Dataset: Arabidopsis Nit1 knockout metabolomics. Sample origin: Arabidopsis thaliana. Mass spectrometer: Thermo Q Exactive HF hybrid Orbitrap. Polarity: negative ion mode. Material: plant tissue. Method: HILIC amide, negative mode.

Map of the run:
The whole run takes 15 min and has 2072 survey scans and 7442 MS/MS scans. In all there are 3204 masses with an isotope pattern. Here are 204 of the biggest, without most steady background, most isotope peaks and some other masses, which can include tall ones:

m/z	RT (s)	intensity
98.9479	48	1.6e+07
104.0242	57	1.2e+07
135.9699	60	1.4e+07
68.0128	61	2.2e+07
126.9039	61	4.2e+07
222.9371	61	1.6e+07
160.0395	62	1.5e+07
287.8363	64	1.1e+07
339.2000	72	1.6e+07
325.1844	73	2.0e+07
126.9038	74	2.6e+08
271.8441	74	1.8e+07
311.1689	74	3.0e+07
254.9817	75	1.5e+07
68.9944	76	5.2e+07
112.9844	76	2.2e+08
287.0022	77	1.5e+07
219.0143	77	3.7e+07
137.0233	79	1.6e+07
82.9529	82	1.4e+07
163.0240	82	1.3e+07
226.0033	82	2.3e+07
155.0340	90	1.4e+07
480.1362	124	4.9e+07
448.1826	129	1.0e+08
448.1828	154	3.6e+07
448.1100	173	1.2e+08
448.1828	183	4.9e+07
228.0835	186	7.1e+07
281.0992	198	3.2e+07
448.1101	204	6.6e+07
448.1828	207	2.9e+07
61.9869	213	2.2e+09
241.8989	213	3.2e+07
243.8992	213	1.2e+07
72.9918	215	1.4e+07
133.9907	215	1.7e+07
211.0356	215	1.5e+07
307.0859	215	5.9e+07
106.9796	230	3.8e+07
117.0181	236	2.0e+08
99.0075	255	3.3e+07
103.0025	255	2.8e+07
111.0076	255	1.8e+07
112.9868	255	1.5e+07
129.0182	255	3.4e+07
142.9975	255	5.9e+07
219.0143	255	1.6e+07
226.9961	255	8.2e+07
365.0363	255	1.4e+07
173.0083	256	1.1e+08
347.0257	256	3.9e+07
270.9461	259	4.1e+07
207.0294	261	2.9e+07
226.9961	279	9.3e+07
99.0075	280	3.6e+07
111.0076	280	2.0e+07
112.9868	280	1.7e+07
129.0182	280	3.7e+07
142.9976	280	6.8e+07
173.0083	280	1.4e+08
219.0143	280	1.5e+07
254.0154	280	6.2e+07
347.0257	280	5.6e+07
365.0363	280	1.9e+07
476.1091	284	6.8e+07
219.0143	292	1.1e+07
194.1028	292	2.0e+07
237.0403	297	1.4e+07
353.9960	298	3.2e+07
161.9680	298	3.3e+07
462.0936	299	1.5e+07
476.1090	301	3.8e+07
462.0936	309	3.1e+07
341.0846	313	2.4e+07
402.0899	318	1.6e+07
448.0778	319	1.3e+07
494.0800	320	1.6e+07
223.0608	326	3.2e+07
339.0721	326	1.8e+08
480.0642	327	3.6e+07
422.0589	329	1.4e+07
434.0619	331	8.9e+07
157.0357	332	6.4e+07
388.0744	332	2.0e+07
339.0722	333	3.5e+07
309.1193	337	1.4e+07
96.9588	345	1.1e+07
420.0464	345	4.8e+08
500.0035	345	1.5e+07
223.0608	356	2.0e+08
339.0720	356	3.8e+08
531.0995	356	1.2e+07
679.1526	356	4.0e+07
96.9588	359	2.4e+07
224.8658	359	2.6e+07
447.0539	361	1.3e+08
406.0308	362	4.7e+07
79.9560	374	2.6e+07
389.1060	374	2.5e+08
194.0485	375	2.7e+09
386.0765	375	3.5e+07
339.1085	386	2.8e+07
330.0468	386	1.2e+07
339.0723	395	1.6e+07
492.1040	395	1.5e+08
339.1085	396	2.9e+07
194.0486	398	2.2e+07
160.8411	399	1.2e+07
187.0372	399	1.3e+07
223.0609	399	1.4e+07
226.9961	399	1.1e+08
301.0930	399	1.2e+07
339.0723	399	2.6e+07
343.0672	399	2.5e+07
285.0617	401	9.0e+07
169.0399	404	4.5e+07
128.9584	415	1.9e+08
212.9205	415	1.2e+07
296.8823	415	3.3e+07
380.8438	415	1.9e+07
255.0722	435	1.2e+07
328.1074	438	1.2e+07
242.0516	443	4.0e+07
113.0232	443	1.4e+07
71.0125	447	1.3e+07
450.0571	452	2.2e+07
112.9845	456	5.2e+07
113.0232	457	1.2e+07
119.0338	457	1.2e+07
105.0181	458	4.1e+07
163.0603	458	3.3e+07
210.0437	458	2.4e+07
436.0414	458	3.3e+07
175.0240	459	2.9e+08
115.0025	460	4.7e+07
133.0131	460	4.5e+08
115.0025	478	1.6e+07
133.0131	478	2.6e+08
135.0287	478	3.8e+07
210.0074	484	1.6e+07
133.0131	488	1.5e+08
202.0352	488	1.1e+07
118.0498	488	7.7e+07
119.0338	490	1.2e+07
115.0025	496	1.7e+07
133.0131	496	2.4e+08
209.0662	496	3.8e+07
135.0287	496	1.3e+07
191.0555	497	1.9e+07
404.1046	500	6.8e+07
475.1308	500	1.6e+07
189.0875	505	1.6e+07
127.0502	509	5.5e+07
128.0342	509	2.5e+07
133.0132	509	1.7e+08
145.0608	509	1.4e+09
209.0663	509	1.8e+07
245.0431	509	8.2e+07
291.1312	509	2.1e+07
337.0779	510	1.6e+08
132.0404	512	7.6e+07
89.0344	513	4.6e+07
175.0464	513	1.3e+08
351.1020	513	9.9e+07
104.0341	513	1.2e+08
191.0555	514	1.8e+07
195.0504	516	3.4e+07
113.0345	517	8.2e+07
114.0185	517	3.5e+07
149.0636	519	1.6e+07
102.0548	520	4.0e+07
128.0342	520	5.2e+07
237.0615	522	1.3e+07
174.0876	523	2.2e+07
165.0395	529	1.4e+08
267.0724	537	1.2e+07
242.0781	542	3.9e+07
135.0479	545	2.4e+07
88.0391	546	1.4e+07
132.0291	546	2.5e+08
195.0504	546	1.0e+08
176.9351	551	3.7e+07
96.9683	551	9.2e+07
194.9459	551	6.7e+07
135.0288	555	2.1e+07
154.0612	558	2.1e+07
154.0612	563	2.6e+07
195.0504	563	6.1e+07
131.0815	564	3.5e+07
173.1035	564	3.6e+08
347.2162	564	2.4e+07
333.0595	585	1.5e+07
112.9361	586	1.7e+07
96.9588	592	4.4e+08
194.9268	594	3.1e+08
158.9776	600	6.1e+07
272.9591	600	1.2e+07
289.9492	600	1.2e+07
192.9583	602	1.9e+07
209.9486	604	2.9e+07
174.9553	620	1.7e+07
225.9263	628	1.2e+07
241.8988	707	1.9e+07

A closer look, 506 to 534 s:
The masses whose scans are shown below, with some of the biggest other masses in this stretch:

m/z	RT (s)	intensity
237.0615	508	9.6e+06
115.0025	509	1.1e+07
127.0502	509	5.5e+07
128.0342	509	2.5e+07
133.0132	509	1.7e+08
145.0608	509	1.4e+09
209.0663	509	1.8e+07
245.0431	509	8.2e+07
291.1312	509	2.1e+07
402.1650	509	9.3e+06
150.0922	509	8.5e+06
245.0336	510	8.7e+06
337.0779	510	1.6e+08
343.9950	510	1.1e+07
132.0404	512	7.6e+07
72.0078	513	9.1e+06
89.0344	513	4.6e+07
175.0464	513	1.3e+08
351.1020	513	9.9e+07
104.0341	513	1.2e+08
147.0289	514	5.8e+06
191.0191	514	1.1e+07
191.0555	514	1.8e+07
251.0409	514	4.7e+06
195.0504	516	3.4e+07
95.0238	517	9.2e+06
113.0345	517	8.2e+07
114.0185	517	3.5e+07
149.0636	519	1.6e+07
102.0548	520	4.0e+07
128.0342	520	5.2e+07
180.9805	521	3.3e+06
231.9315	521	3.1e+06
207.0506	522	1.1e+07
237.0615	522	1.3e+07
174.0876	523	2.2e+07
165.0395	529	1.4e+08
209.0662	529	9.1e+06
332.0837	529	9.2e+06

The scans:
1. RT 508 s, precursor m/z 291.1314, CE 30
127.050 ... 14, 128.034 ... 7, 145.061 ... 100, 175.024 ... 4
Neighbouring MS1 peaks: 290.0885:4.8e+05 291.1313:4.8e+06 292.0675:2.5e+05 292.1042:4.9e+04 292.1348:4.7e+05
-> The ion is C10H19N4O6-. Estimated probability 1.00. Class: Carboxylic acids and derivatives.
Assigned peaks:
- 145.061: C5H9N2O3-
- 128.034: C5H6NO3-
- 127.050: C5H7N2O2-

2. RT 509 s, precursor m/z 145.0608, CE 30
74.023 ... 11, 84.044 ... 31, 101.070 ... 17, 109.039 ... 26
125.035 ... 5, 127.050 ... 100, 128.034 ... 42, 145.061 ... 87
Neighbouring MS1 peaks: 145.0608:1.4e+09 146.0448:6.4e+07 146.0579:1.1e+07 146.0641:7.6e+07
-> Glutamine, C5H10N2O3, [M-H]-, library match (level 2). SMILES NC(=O)CCC(N)C(=O)O. (Carboxylic acids and derivatives).
Assigned peaks:
- 145.061: C5H9N2O3- (precursor)
- 128.034: C5H6NO3-
- 127.050: C5H7N2O2-
- 109.039: C5H5N2O-
- 101.070: C4H9N2O-
- 84.044: C4H6NO-
- 74.023: C2H4NO2- glycinate

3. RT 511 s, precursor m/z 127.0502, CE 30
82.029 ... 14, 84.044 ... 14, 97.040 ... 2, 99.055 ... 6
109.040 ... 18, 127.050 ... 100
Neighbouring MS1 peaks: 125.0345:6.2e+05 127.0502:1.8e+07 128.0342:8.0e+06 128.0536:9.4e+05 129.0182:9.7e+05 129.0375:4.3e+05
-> Elutes with scan 2, whose fragments include this mass, so it may be a piece broken off in the ion source. Going by this scan only: The ion is C5H7N2O2-. Estimated probability 0.91.
Assigned peaks:
- 127.050: C5H7N2O2- (precursor)
- 109.040: C5H5N2O-
- 99.055: C4H7N2O-
- 97.040: C4H5N2O-
- 84.044: C4H6NO-
- 82.029: C4H4NO-

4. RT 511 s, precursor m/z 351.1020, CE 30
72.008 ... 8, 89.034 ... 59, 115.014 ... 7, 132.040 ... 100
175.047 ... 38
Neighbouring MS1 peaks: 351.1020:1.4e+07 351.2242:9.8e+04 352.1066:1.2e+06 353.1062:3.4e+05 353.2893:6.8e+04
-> The ion is C8H15N8O8-. Estimated probability 0.99. Class: Carboxylic acids and derivatives.
Assigned peaks:
- 132.040: C3H6N3O3-
- 115.014: C3H3N2O3-
- 89.034: C2H5N2O2-
- 72.008: C2H2NO2-

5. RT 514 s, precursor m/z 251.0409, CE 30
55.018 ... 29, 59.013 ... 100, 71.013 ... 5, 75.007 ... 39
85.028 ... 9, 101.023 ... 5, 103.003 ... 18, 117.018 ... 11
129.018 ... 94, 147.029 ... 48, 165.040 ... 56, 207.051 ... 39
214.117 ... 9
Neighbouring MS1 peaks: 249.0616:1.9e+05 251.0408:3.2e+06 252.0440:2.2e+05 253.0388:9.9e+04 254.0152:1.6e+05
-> Likely formula C8H12O9 ([M-H]-, ion C8H11O9-). Estimated probability 0.99.
Assigned peaks:
- 207.051: C7H11O7-
- 165.040: C5H9O6-
- 147.029: C5H7O5-
- 129.018: C5H5O4-
- 117.018: C4H5O4-
- 103.003: C3H3O4-
- 101.023: C4H5O3-
- 85.028: C4H5O2-
- 75.007: C2H3O3-
- 71.013: C3H3O2-
- 59.013: C2H3O2-
- 55.018: C3H3O-

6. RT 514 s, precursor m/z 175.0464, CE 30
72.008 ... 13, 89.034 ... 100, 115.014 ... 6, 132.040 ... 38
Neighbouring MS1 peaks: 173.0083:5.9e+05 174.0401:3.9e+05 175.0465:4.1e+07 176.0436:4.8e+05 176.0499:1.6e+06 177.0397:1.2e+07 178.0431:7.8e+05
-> Elutes with scan 4, which has this ion among its fragments, so it may be a piece formed before the scan. Going by this scan only: [M-H]- of C4H8N4O4: Allantoic acid, NC(=O)NC(NC(N)=O)C(=O)O. Estimated probability 0.91. Class: Carboxylic acids and derivatives.
Assigned peaks:
- 132.040: C3H6N3O3-
- 115.014: C3H3N2O3-
- 89.034: C2H5N2O2-
- 72.008: C2H2NO2-
Ranked candidates for C4H8N4O4 [M-H]-:
- Allantoic acid, NC(=O)NC(NC(N)=O)C(=O)O 91%
- not listed 9%

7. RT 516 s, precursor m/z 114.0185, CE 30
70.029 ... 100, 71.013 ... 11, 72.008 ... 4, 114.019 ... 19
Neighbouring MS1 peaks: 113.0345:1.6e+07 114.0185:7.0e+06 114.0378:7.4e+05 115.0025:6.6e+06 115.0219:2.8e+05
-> Likely formula C4H5NO3 ([M-H]-, ion C4H4NO3-). Estimated probability 0.90.
Assigned peaks:
- 114.019: C4H4NO3- (precursor)
- 71.013: C3H3O2-
- 70.029: C3H4NO-
Ranked candidates for C4H5NO3 [M-H]-:
- Maleamic acid, NC(=O)C=CC(=O)O 32%
- 4-oxoazetidine-2-carboxylic acid, O=C1CC(C(=O)O)N1 4%
- not listed 64%

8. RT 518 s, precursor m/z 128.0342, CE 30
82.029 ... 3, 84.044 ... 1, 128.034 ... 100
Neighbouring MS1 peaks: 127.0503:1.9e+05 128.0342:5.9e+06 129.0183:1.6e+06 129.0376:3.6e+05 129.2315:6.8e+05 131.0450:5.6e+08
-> The ion is C5H6NO3-. Estimated probability 1.00. Class: Carboxylic acids and derivatives.
Assigned peaks:
- 128.034: C5H6NO3- (precursor)
- 84.044: C4H6NO-
- 82.029: C4H4NO-

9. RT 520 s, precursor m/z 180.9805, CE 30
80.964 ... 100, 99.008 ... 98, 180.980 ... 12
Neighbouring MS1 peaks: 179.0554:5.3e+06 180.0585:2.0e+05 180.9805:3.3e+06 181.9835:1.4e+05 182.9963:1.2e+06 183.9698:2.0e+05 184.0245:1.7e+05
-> The ion is C4H5O6S-. Estimated probability 1.00.
Assigned peaks:
- 180.980: C4H5O6S- (precursor)
- 99.008: C4H3O3-
- 80.964: HO3S-

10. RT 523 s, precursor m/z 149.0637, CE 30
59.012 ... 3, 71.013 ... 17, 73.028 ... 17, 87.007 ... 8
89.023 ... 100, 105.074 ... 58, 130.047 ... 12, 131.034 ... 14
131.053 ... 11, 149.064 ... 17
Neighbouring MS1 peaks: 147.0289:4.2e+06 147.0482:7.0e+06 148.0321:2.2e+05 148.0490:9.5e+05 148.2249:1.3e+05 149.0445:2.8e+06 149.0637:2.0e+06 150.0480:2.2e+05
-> Mass differences fit CO2 to 105.074. Small ions: 73.028 C3H5O2-. The spectrum may be mixed.

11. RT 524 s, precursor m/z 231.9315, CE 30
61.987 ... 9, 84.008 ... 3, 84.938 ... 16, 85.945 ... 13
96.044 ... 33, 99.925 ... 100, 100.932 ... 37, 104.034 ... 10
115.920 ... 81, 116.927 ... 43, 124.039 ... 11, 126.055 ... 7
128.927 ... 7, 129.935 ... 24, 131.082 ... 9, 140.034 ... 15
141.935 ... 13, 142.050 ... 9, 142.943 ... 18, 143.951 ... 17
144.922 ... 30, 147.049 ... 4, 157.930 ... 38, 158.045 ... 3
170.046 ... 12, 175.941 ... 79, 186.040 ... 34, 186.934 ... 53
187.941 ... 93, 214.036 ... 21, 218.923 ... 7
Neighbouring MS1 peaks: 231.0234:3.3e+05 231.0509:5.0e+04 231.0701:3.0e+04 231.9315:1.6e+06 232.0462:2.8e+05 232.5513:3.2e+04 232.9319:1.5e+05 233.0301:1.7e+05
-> Reads as inorganic or metal-containing ion. Estimated probability 0.80.

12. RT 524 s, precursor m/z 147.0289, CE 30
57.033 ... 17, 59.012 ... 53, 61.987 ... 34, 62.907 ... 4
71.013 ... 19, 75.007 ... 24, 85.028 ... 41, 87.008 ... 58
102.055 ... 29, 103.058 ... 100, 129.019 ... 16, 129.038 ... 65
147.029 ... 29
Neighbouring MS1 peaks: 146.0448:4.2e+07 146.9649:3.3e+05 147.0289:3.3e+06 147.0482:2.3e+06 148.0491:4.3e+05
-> The ion is C5H7O5-. A better scan would help confirm this.

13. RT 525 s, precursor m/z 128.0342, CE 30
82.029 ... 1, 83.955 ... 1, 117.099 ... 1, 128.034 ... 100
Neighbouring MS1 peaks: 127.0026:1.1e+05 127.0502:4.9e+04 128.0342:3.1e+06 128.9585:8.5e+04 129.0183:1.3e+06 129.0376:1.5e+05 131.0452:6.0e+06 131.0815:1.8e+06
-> The ion is C5H6NO3-. A better scan would help confirm this.

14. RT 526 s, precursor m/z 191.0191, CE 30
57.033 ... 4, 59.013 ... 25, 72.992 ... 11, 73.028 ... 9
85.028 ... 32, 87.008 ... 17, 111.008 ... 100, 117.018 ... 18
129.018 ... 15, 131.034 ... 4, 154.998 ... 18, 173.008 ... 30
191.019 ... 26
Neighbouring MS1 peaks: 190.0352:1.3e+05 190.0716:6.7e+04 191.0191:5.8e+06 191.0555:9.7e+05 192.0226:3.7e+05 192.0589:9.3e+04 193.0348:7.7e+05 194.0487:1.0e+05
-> [M-H]- of C6H8O7; probably Citric acid, O=C(O)CC(O)(CC(=O)O)C(=O)O or a near isomer. Estimated probability 0.78. Class: Carboxylic acids and derivatives.
Assigned peaks:
- 191.019: C6H7O7- (precursor)
- 173.008: C6H5O6-
- 129.018: C5H5O4-
- 117.018: C4H5O4-
- 111.008: C5H3O3-
- 87.008: C3H3O3-
- 85.028: C4H5O2-
- 73.028: C3H5O2-
- 72.992: C2HO3-
- 59.013: C2H3O2-
Ranked candidates for C6H8O7 [M-H]-:
- Citric acid, O=C(O)CC(O)(CC(=O)O)C(=O)O 44%
- not listed 56%

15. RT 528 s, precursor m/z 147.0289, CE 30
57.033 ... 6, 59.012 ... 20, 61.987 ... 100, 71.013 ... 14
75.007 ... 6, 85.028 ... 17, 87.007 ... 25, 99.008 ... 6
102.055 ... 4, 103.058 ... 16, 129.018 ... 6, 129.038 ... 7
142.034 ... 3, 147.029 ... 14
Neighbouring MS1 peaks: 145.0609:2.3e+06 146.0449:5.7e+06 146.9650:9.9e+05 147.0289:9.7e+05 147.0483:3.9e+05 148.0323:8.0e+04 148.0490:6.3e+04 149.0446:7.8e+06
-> The ion is C5H7O5-. Much of the strong signal is not assigned to this ion. The spectrum may be mixed.

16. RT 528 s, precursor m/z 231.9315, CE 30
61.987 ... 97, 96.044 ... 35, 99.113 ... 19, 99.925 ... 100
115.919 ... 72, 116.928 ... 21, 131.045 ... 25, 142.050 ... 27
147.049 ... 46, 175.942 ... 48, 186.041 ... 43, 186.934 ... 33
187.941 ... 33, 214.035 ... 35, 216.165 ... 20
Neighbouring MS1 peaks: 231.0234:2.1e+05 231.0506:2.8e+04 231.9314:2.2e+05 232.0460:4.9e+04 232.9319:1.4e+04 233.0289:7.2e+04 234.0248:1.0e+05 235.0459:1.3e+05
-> Reads as inorganic or metal-containing ion. A better scan would help confirm this. Estimated probability 0.78.

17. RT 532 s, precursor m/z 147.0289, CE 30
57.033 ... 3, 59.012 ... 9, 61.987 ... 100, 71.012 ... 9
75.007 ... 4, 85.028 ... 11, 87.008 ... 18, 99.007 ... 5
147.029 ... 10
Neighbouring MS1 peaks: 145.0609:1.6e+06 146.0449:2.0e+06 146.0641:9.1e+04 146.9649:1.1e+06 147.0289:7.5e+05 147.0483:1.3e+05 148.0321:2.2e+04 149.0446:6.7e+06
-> The ion is C5H7O5-. Much of the strong signal is not assigned to this ion. The spectrum may be mixed.

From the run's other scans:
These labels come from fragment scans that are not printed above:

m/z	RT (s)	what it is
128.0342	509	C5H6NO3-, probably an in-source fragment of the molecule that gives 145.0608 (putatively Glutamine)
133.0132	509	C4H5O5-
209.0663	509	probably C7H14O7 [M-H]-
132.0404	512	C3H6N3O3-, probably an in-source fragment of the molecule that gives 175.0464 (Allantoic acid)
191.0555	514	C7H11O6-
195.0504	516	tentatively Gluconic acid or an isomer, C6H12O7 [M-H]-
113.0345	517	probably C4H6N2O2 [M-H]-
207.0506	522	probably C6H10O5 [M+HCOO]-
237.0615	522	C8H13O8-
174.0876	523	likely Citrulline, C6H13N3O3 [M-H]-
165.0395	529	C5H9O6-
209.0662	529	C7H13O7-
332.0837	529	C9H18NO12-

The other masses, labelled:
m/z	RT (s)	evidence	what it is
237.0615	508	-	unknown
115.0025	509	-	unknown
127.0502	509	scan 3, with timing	C5H7N2O2-, probably an in-source fragment of the molecule that gives 145.0608 (putatively Glutamine)
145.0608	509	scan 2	putatively Glutamine, C5H10N2O3 [M-H]-
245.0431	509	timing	probably [M+Cl]- of the molecule that gives 209.0663 (C7H14O7)
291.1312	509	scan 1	C10H19N4O6-
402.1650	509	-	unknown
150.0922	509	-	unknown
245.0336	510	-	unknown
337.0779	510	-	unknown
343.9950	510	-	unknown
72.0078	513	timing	probably an in-source fragment of the molecule that gives 175.0464 (Allantoic acid)
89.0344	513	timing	probably an in-source fragment of the molecule that gives 175.0464 (Allantoic acid)
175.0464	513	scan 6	Allantoic acid, C4H8N4O4 [M-H]-
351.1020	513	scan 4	C8H15N8O8-
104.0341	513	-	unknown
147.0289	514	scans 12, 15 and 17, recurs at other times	probably C5H7O5- (perhaps background, or a peak's tail)
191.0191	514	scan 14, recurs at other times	likely Citric acid or an isomer, C6H8O7 [M-H]- (perhaps background, or a peak's tail)
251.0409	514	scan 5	probably C8H12O9 [M-H]-
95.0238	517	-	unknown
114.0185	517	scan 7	probably C4H5NO3 [M-H]-
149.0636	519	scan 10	unknown
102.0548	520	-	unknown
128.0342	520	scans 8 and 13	C5H6NO3-
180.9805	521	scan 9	C4H5O6S-
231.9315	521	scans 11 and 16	probably an inorganic or metal-containing ion

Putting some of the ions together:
- At 509 s, 3 masses probably come from one molecule, putatively Glutamine (C5H10N2O3): 145.0608 [M-H]-, 127.0502 fragment and 128.0342 fragment.
- At 509 s, 2 masses probably come from one molecule, C7H14O7: 209.0663 [M-H]- and 245.0431 [M+Cl]-.
- At 513 s, 4 masses probably come from one molecule, Allantoic acid (C4H8N4O4): 175.0464 [M-H]-, 72.0078 fragment, 89.0344 fragment and 132.0404 fragment.